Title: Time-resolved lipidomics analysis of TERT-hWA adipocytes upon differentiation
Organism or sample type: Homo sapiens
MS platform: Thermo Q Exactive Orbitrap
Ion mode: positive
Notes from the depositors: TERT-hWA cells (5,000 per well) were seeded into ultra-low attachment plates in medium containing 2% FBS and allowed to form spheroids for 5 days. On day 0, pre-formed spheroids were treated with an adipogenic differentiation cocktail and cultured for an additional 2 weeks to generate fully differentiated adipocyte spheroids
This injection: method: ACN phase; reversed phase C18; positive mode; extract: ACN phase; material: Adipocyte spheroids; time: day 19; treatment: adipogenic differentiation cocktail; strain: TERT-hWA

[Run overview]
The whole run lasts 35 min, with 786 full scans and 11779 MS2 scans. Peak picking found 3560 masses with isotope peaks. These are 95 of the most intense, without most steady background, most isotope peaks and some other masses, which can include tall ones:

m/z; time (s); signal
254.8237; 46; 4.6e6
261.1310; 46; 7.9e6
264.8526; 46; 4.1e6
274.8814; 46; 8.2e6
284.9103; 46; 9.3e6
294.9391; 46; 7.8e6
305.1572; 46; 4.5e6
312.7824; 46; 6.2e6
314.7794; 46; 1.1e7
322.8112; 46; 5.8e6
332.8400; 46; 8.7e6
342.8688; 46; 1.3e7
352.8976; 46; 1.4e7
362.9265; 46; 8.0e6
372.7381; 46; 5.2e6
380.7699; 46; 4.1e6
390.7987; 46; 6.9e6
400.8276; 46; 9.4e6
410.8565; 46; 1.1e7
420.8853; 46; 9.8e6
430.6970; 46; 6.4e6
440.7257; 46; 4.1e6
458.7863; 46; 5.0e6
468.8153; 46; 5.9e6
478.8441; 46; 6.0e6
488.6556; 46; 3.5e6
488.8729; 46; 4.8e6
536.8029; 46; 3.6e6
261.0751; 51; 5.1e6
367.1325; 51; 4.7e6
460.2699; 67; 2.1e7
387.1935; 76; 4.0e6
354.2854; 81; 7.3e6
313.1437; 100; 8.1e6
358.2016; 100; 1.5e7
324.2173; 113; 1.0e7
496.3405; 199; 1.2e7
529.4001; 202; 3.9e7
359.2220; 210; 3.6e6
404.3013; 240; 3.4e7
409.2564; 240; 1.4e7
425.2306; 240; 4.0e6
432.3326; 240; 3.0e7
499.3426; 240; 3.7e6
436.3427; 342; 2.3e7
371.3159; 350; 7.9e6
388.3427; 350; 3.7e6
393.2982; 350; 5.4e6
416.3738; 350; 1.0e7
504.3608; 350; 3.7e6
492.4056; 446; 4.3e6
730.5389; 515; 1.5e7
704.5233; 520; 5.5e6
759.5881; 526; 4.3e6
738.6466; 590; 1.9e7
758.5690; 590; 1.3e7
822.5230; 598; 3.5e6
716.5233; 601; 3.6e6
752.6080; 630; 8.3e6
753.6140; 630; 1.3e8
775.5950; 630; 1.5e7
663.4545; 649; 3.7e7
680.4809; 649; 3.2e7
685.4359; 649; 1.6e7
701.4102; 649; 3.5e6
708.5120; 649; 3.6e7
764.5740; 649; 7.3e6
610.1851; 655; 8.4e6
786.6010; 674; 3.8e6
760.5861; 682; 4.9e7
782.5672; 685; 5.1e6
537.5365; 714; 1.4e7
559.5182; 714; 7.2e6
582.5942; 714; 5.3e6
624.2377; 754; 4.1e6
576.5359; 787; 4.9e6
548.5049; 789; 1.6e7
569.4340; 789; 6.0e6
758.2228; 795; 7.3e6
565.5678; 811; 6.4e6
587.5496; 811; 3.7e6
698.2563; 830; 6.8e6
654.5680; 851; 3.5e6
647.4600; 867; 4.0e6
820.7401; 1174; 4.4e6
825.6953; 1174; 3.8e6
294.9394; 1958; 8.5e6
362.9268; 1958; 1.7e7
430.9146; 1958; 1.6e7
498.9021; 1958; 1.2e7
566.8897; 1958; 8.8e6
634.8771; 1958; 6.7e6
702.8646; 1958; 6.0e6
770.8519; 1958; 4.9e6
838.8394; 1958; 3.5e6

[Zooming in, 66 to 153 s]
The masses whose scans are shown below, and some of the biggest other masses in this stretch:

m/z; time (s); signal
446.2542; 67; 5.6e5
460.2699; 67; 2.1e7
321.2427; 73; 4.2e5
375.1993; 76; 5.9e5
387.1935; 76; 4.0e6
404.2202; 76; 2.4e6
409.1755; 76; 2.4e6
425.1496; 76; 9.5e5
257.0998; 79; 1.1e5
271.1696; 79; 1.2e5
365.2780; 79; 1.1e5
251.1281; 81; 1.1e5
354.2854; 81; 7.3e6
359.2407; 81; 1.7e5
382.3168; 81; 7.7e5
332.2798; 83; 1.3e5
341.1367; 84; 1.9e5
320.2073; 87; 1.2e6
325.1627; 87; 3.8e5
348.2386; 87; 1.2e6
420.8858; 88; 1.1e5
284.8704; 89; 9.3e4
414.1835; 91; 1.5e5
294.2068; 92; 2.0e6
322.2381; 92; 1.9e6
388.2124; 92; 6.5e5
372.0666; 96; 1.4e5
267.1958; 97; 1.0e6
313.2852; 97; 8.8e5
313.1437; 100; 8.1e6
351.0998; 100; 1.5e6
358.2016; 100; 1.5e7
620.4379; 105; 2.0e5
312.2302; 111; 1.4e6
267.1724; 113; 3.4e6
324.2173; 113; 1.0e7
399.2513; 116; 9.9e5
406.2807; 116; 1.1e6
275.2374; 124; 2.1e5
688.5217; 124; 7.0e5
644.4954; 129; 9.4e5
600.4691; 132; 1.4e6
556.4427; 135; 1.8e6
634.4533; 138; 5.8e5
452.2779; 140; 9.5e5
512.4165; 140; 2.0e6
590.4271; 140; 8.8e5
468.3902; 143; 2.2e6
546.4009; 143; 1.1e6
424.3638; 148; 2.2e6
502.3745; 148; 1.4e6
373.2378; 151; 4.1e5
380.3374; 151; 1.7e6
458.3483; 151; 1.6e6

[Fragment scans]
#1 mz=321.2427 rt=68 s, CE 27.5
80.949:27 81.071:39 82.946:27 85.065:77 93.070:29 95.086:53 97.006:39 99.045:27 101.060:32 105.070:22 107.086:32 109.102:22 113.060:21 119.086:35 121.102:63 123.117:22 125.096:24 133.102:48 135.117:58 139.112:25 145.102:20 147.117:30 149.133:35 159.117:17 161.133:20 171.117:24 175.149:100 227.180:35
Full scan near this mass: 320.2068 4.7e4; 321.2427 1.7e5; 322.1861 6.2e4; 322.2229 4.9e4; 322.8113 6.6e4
Likely formula C20H32O3 ([M+H]+, ion C20H33O3+).
Fragment ions: 81.071: C6H9+; 85.065: C5H9O+; 93.070: C7H9+; 95.086: C7H11+; 99.045: C5H7O2+; 101.060: C5H9O2+; 105.070: C8H9+; 107.086: C8H11+; 109.102: C8H13+; 113.060: C6H9O2+; 119.086: C9H11+; 121.102: C9H13+; 123.117: C9H15+ (loss of C11H18O3); 125.096: C8H13O+ (loss of C12H20O2); 133.102: C10H13+ (loss of C10H20O3); 135.117: C10H15+ (loss of C10H18O3); 139.112: C9H15O+ (loss of C11H18O2); 145.102: C11H13+ (loss of C9H20O3); 147.117: C11H15+ (loss of C9H18O3); 149.133: C11H17+ (loss of C9H16O3); 159.117: C12H15+ (loss of C8H18O3); 161.133: C12H17+ (loss of C8H16O3); 171.117: C13H15+; 175.149: C13H19+ (loss of C7H14O3); 227.180: C17H23+

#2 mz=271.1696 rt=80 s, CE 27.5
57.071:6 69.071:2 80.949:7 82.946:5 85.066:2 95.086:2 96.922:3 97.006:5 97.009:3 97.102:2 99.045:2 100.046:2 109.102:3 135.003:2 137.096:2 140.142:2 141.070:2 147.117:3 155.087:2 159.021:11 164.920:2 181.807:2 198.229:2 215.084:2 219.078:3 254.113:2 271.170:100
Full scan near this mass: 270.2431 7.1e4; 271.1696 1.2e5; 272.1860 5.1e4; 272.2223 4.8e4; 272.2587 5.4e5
Best ion formula, uncertain: C18H23O2+. A better scan would help confirm this. The spectrum may be mixed.

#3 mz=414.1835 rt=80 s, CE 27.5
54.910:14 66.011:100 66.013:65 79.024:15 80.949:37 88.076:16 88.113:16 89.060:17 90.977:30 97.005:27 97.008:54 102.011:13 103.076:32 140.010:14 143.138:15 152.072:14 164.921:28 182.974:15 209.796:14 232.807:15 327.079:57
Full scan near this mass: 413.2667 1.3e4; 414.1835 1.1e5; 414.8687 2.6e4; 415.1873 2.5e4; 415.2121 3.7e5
Low-mass fragments fit 103.076 C5H11O2+, 89.060 C4H9O2+, 88.113 C5H14N+, 88.076 C4H10NO+. Often a marker: 89.060 (polyethylene glycol unit); isomers are possible. No formula scored well. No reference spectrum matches.

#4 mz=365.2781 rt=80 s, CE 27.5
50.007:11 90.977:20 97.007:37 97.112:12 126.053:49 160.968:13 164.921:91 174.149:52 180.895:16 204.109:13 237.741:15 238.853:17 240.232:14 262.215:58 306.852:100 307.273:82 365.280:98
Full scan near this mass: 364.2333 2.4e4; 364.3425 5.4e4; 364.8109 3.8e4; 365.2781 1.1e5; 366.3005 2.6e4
Best ion formula, uncertain: C19H38N2NaO3+.

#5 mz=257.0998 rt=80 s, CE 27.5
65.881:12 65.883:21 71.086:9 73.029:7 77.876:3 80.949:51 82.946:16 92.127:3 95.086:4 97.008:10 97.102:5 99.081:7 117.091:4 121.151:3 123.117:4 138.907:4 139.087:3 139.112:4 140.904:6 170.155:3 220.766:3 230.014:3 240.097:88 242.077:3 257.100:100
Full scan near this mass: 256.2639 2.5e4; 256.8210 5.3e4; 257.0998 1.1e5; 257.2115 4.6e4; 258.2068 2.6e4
Best ion formula, uncertain: C10H18NaO6+. This spectrum alone may not be enough to confirm it. The spectrum may be mixed.

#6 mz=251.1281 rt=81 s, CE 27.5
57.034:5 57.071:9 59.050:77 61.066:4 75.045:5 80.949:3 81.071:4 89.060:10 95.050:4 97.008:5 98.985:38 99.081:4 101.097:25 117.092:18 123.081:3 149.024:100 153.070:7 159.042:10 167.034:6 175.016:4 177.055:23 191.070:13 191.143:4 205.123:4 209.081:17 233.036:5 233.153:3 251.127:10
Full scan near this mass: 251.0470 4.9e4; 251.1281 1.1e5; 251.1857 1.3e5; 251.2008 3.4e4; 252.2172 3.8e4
Likely formula C14H18O4 ([M+H]+, ion C14H19O4+).
Chance of each structure for C14H18O4 [M+H]+: 2-O-butyl 1-O-ethyl benzene-1,2-dicarboxylate, CCCCOC(=O)c1ccccc1C(=O)OCC 0.10; something else 0.90
Fragment ions: 57.034: C3H5O+ (loss of C11H14O3); 57.071: C4H9+ (loss of C10H10O4); 59.050: C3H7O+ (loss of C11H12O3); 61.066: C3H9O+ (loss of C11H10O3); 75.045: C3H7O2+ (loss of C11H12O2); 81.071: C6H9+ (loss of C8H10O4); 99.081: C6H11O+ (loss of C8H8O3); 101.097: C6H13O+ (loss of C8H6O3); 117.092: C6H13O2+ (loss of C8H6O2); 149.024: C8H5O3+ (loss of C6H14O); 153.070: C12H9+; 167.034: C8H7O4+ (loss of C6H12); 177.055: C10H9O3+ (loss of C4H10O); 191.070: C11H11O3+ (loss of C3H8O); 209.081: C11H13O4+ (loss of C3H6); 251.127: C14H19O4+ precursor

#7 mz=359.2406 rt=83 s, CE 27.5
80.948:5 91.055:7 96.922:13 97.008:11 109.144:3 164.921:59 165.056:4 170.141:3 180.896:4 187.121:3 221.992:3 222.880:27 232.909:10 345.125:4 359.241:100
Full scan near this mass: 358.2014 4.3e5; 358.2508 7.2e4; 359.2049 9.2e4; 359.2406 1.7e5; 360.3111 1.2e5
Composition C17H36NaO6+; not identified further. Another ion of the same compound would help confirm this. Some main peaks are unassigned, so the spectrum may be mixed. The spectrum may be mixed.

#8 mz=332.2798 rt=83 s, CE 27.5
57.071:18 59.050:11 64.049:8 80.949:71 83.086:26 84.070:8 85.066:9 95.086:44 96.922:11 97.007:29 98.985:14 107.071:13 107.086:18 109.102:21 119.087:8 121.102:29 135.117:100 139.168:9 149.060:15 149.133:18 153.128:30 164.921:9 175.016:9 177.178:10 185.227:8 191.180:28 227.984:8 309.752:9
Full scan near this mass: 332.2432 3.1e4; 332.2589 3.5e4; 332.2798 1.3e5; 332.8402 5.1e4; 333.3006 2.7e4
Likely formula C18H34O4 ([M+NH4]+, ion C18H38NO4+).
Fragment ions: 57.071: C4H9+; 59.050: C3H7O+; 83.086: C6H11+; 85.066: C5H9O+; 95.086: C7H11+; 107.071: C4H11O3+; 107.086: C8H11+; 109.102: C8H13+; 119.087: C9H11+; 121.102: C9H13+; 135.117: C10H15+; 149.133: C11H17+; 153.128: C10H17O+; 185.227: C13H29+ (loss of C5H9NO4)

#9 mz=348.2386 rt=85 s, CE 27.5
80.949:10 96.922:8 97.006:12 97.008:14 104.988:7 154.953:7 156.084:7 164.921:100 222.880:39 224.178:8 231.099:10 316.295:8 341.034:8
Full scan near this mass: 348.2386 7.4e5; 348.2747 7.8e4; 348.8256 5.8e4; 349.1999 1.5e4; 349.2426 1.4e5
Best ion formula, uncertain: C17H34NO6+. This spectrum alone may not be enough to confirm it. Some main peaks are unassigned, so the spectrum may be mixed.

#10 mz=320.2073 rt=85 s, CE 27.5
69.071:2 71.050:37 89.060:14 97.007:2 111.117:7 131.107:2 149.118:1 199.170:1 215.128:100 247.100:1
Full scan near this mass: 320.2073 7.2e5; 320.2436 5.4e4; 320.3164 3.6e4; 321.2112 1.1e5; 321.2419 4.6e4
Likely Tributyrin (C4:0), CCCC(=O)OCC(COC(=O)CCC)OC(=O)CCC (C15H26O6, [M+NH4]+).
Chance of each structure for C15H26O6 [M+NH4]+: Tributyrin (C4:0), CCCC(=O)OCC(COC(=O)CCC)OC(=O)CCC 0.80; 2,3-bis(2-methylpropanoyloxy)propyl 2-methylpropanoate, CC(C)C(=O)OCC(COC(=O)C(C)C)OC(=O)C(C)C 0.04; something else 0.16
Fragment ions: 71.050: C4H7O+ (piece *C(=O)CCC); 89.060: C4H9O2+ (piece *OC(=O)CCC); 111.117: C8H15+; 215.128: C11H19O4+ (loss of C4H11NO2)

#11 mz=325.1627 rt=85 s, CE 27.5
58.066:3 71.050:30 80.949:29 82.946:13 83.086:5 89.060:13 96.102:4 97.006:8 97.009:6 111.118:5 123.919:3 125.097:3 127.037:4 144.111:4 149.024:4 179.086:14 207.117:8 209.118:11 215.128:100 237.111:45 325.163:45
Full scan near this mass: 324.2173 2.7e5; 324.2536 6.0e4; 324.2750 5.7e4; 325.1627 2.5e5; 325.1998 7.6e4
Comes out with scan 10, and together they fit one molecule, C15H26O6, as [M+NH4]+ there and [M+Na]+ here. Likely Tributyrin (C4:0), CCCC(=O)OCC(COC(=O)CCC)OC(=O)CCC (C15H26O6, [M+Na]+). Class: Glycerolipids.
Chance of each structure for C15H26O6 [M+Na]+: Tributyrin (C4:0), CCCC(=O)OCC(COC(=O)CCC)OC(=O)CCC 0.83; 1,1-di(butanoyloxy)propyl butanoate, CCCC(=O)OC(CC)(OC(=O)CCC)OC(=O)CCC 0.04; 2,3-bis(2-methylpropanoyloxy)propyl 2-methylpropanoate, CC(C)C(=O)OCC(COC(=O)C(C)C)OC(=O)C(C)C 0.03; something else 0.10
Fragment ions: 71.050: C4H7O+ (piece *C(=O)CCC); 83.086: C6H11+; 89.060: C4H9O2+ (piece *OC(=O)CCC); 111.118: C8H15+; 127.037: C4H8NaO3+ (loss of C11H18O3); 149.024: C8H5O3+; 209.118: C12H17O3+; 215.128: C11H19O4+ (loss of C4H7NaO2); 237.111: C11H18NaO4+ (loss of C4H8O2); 325.163: C15H26NaO6+ precursor

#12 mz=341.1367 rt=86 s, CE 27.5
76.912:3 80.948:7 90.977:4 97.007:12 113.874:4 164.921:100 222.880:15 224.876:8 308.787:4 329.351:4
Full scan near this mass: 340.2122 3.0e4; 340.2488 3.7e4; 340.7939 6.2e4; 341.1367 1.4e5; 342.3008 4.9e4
Elutes with scan 10, and the two masses fit one molecule, C15H26O6, as [M+NH4]+ there and [M+K]+ here. The ion is then C15H26KO6+.

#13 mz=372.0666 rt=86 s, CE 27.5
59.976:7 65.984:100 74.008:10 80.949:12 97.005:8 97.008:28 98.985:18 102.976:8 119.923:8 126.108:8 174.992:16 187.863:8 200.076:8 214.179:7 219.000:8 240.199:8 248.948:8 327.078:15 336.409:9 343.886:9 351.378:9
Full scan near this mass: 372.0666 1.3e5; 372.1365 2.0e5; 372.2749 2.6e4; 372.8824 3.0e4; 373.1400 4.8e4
Likely inorganic or metal-containing ion. A better scan would help confirm this. The spectrum may be mixed.

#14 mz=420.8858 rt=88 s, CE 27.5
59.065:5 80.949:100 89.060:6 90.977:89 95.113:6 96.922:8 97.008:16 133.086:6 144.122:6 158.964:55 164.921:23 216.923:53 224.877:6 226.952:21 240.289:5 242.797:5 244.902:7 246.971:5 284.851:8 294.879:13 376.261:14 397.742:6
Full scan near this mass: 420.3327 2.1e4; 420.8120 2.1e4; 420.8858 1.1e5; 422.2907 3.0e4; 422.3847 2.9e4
Likely inorganic or metal-containing ion.

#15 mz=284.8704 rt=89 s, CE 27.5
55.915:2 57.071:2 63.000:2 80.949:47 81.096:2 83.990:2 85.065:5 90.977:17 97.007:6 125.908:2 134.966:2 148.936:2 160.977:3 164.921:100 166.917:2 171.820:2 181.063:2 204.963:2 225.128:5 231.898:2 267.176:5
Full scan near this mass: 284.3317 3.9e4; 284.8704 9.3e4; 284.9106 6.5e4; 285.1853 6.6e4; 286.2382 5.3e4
Likely inorganic or metal-containing ion. The spectrum may be mixed.

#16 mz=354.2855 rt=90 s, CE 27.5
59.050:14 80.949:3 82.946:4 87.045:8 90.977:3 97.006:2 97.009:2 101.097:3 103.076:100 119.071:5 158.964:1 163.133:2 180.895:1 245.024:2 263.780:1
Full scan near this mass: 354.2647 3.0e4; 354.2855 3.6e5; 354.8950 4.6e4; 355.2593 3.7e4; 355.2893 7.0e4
Tentatively CCCCOCCOCCOCOCCOCCOCCCC (C17H36O6, [M+NH4]+).
Chance of each structure for C17H36O6 [M+NH4]+: CCCCOCCOCCOCOCCOCCOCCCC 0.60; something else 0.40
Fragment ions: 59.050: C3H7O+; 87.045: C4H7O2+; 103.076: C5H11O2+; 119.071: C5H11O3+

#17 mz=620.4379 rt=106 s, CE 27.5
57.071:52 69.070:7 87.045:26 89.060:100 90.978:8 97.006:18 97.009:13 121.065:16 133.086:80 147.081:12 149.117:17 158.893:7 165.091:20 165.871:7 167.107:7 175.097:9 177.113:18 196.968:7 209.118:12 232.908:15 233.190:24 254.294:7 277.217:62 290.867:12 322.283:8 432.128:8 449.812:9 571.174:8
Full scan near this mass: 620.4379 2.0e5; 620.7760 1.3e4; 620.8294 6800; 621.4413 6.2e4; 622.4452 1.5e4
Likely formula C32H58O10 ([M+NH4]+, ion C32H62NO10+).
Chance of each structure for C32H58O10 [M+NH4]+: Igepal CA, CC(C)(C)CC(C)(C)c1ccc(OCCOCCOCCOCCOCCOCCOCCOCCOCCO)cc1 0.48; CCCCCCCCc1ccc(OCCOCCOCCOCCOCCOCCOCCOCCOCCO)cc1 0.10; something else 0.42
Fragment ions: 57.071: C4H9+; 69.070: C5H9+; 87.045: C4H7O2+; 89.060: C4H9O2+; 121.065: C8H9O+; 133.086: C6H13O3+; 147.081: C10H11O+; 149.117: C7H17O3+; 165.091: C10H13O2+; 167.107: C10H15O2+; 175.097: C8H15O4+; 177.113: C8H17O4+; 209.118: C12H17O3+; 233.190: C16H25O+; 277.217: C18H29O2+

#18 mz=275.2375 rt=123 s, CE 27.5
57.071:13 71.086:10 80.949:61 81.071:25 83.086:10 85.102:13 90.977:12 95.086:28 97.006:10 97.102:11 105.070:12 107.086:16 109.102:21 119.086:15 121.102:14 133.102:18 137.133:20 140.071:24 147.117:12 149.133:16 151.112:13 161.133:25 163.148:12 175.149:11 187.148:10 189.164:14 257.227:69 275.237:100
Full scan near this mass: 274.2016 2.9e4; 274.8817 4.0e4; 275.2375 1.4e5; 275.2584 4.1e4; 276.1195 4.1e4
Composition C19H31O+; not identified further.
Fragment ions: 57.071: C4H9+; 71.086: C5H11+; 81.071: C6H9+ (loss of C13H22O); 83.086: C6H11+ (loss of C13H20O); 85.102: C6H13+ (loss of C13H18O); 95.086: C7H11+ (loss of C12H20O); 97.102: C7H13+ (loss of C12H18O); 105.070: C8H9+ (loss of C11H22O); 107.086: C8H11+ (loss of C11H20O); 109.102: C8H13+ (loss of C11H18O); 119.086: C9H11+ (loss of C10H20O); 121.102: C9H13+ (loss of C10H18O); 133.102: C10H13+ (loss of C9H18O); 137.133: C10H17+ (loss of C9H14O); 147.117: C11H15+ (loss of C8H16O); 149.133: C11H17+ (loss of C8H14O); 151.112: C10H15O+ (loss of C9H16); 161.133: C12H17+ (loss of C7H14O); 163.148: C12H19+ (loss of C7H12O); 175.149: C13H19+ (loss of C6H12O); 187.148: C14H19+ (loss of C5H12O); 189.164: C14H21+ (loss of C5H10O); 257.227: C19H29+ (loss of H2O); 275.237: C19H31O+ precursor

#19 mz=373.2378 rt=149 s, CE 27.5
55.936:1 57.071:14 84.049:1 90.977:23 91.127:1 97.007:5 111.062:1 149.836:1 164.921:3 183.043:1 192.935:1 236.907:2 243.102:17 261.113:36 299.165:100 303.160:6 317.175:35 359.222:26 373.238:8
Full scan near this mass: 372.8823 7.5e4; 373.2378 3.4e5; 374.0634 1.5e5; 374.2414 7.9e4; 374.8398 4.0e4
Best ion formula, uncertain: C23H33O4+.
Fragment ions: 57.071: C4H9+; 243.102: C15H15O3+ (loss of C8H18O); 261.113: C15H17O4+ (loss of C8H16); 299.165: C19H23O3+ (loss of C4H10O); 303.160: C18H23O4+ (loss of C5H10); 317.175: C19H25O4+ (loss of C4H8); 359.222: C22H31O4+ (loss of CH2); 373.238: C23H33O4+ precursor

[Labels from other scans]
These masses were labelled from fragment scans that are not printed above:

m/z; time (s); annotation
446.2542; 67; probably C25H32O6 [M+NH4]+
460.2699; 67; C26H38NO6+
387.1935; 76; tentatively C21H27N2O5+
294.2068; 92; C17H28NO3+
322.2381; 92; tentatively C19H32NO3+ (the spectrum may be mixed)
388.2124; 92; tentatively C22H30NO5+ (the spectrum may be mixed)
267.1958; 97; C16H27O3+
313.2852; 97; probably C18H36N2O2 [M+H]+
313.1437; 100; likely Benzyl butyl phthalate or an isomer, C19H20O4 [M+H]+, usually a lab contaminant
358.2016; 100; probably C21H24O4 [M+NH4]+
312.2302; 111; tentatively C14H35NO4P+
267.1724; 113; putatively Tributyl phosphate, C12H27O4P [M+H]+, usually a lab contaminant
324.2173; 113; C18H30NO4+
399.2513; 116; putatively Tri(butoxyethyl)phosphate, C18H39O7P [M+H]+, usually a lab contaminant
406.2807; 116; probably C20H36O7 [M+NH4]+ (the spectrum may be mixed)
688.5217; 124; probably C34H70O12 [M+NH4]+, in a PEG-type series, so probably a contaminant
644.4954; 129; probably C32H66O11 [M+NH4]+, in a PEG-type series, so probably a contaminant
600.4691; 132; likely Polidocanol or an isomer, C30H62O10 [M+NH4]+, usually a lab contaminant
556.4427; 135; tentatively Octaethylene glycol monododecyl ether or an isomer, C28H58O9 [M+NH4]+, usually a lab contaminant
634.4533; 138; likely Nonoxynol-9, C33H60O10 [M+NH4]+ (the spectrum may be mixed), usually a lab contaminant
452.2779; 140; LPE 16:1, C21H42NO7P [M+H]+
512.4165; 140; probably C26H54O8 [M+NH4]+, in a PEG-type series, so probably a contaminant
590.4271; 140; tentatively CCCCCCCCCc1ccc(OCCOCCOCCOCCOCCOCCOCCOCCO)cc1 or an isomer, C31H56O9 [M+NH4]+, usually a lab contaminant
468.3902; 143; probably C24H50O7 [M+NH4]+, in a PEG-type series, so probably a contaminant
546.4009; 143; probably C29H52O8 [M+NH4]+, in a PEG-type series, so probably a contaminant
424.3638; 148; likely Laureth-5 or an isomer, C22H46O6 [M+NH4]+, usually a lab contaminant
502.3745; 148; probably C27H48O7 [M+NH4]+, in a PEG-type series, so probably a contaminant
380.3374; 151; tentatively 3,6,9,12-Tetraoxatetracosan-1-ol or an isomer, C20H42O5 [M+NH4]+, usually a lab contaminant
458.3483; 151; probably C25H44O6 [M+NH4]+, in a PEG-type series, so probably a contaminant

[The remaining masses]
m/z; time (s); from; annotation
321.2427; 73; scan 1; probably C20H32O3 [M+H]+
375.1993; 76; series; probably an ethoxylated polymer, in a series with steps of C2H4O
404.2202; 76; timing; probably [M+NH4]+ of the molecule that gives 387.1935 (tentatively C21H26N2O5)
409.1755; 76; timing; probably [M+Na]+ of the molecule that gives 387.1935 (tentatively C21H26N2O5)
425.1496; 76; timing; probably [M+K]+ of the molecule that gives 387.1935 (tentatively C21H26N2O5)
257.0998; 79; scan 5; tentatively C10H18NaO6+ (the spectrum may be mixed)
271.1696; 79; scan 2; tentatively C18H23O2+ (the spectrum may be mixed)
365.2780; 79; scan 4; tentatively C19H38N2NaO3+
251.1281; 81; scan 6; probably C14H18O4 [M+H]+
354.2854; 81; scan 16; tentatively CCCCOCCOCCOCOCCOCCOCCCC, C17H36O6 [M+NH4]+, usually a lab contaminant
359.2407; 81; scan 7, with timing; probably [M+Na]+ of the molecule that gives 354.2854 (tentatively CCCCOCCOCCOCOCCOCCOCCCC), usually a lab contaminant
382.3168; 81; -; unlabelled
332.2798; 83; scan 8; probably C18H34O4 [M+NH4]+
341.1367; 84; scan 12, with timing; probably [M+K]+ of the molecule that gives 320.2073 (likely Tributyrin (C4:0))
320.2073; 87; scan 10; likely Tributyrin (C4:0), C15H26O6 [M+NH4]+
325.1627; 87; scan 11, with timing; probably [M+Na]+ of the molecule that gives 320.2073 (likely Tributyrin (C4:0))
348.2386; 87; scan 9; tentatively C17H34NO6+ (the spectrum may be mixed)
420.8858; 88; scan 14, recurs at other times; probably an inorganic or metal-containing ion (perhaps background, or a peak's tail)
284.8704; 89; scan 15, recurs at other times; probably an inorganic or metal-containing ion (perhaps background, or a peak's tail)
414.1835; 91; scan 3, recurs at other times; unlabelled (perhaps background, or a peak's tail)
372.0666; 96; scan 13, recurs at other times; probably an inorganic or metal-containing ion (perhaps background, or a peak's tail)
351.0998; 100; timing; probably [M+K]+ of the molecule that gives 313.1437 (likely Benzyl butyl phthalate or an isomer), usually a lab contaminant
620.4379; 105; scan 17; probably C32H58O10 [M+NH4]+, in a PEG-type series, so probably a contaminant
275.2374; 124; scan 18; C19H31O+
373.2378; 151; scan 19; tentatively C23H33O4+

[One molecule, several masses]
- At 76 s, 4 masses probably come from one molecule, C21H26N2O5: 387.1935 [M+H]+, 409.1755 [M+Na]+, 404.2202 [M+NH4]+ and 425.1496 [M+K]+.
- At 81 s, 2 masses probably come from one molecule, tentatively CCCCOCCOCCOCOCCOCCOCCCC (C17H36O6), usually a lab contaminant: 354.2854 [M+NH4]+ and 359.2407 [M+Na]+.
- At 87 s, 3 masses probably come from one molecule, likely Tributyrin (C4:0) (C15H26O6): 320.2073 [M+NH4]+, 325.1627 [M+Na]+ and 341.1367 [M+K]+.
- At 100 s, 2 masses probably come from one molecule, likely Benzyl butyl phthalate or an isomer (C19H20O4), usually a lab contaminant: 313.1437 [M+H]+ and 351.0998 [M+K]+.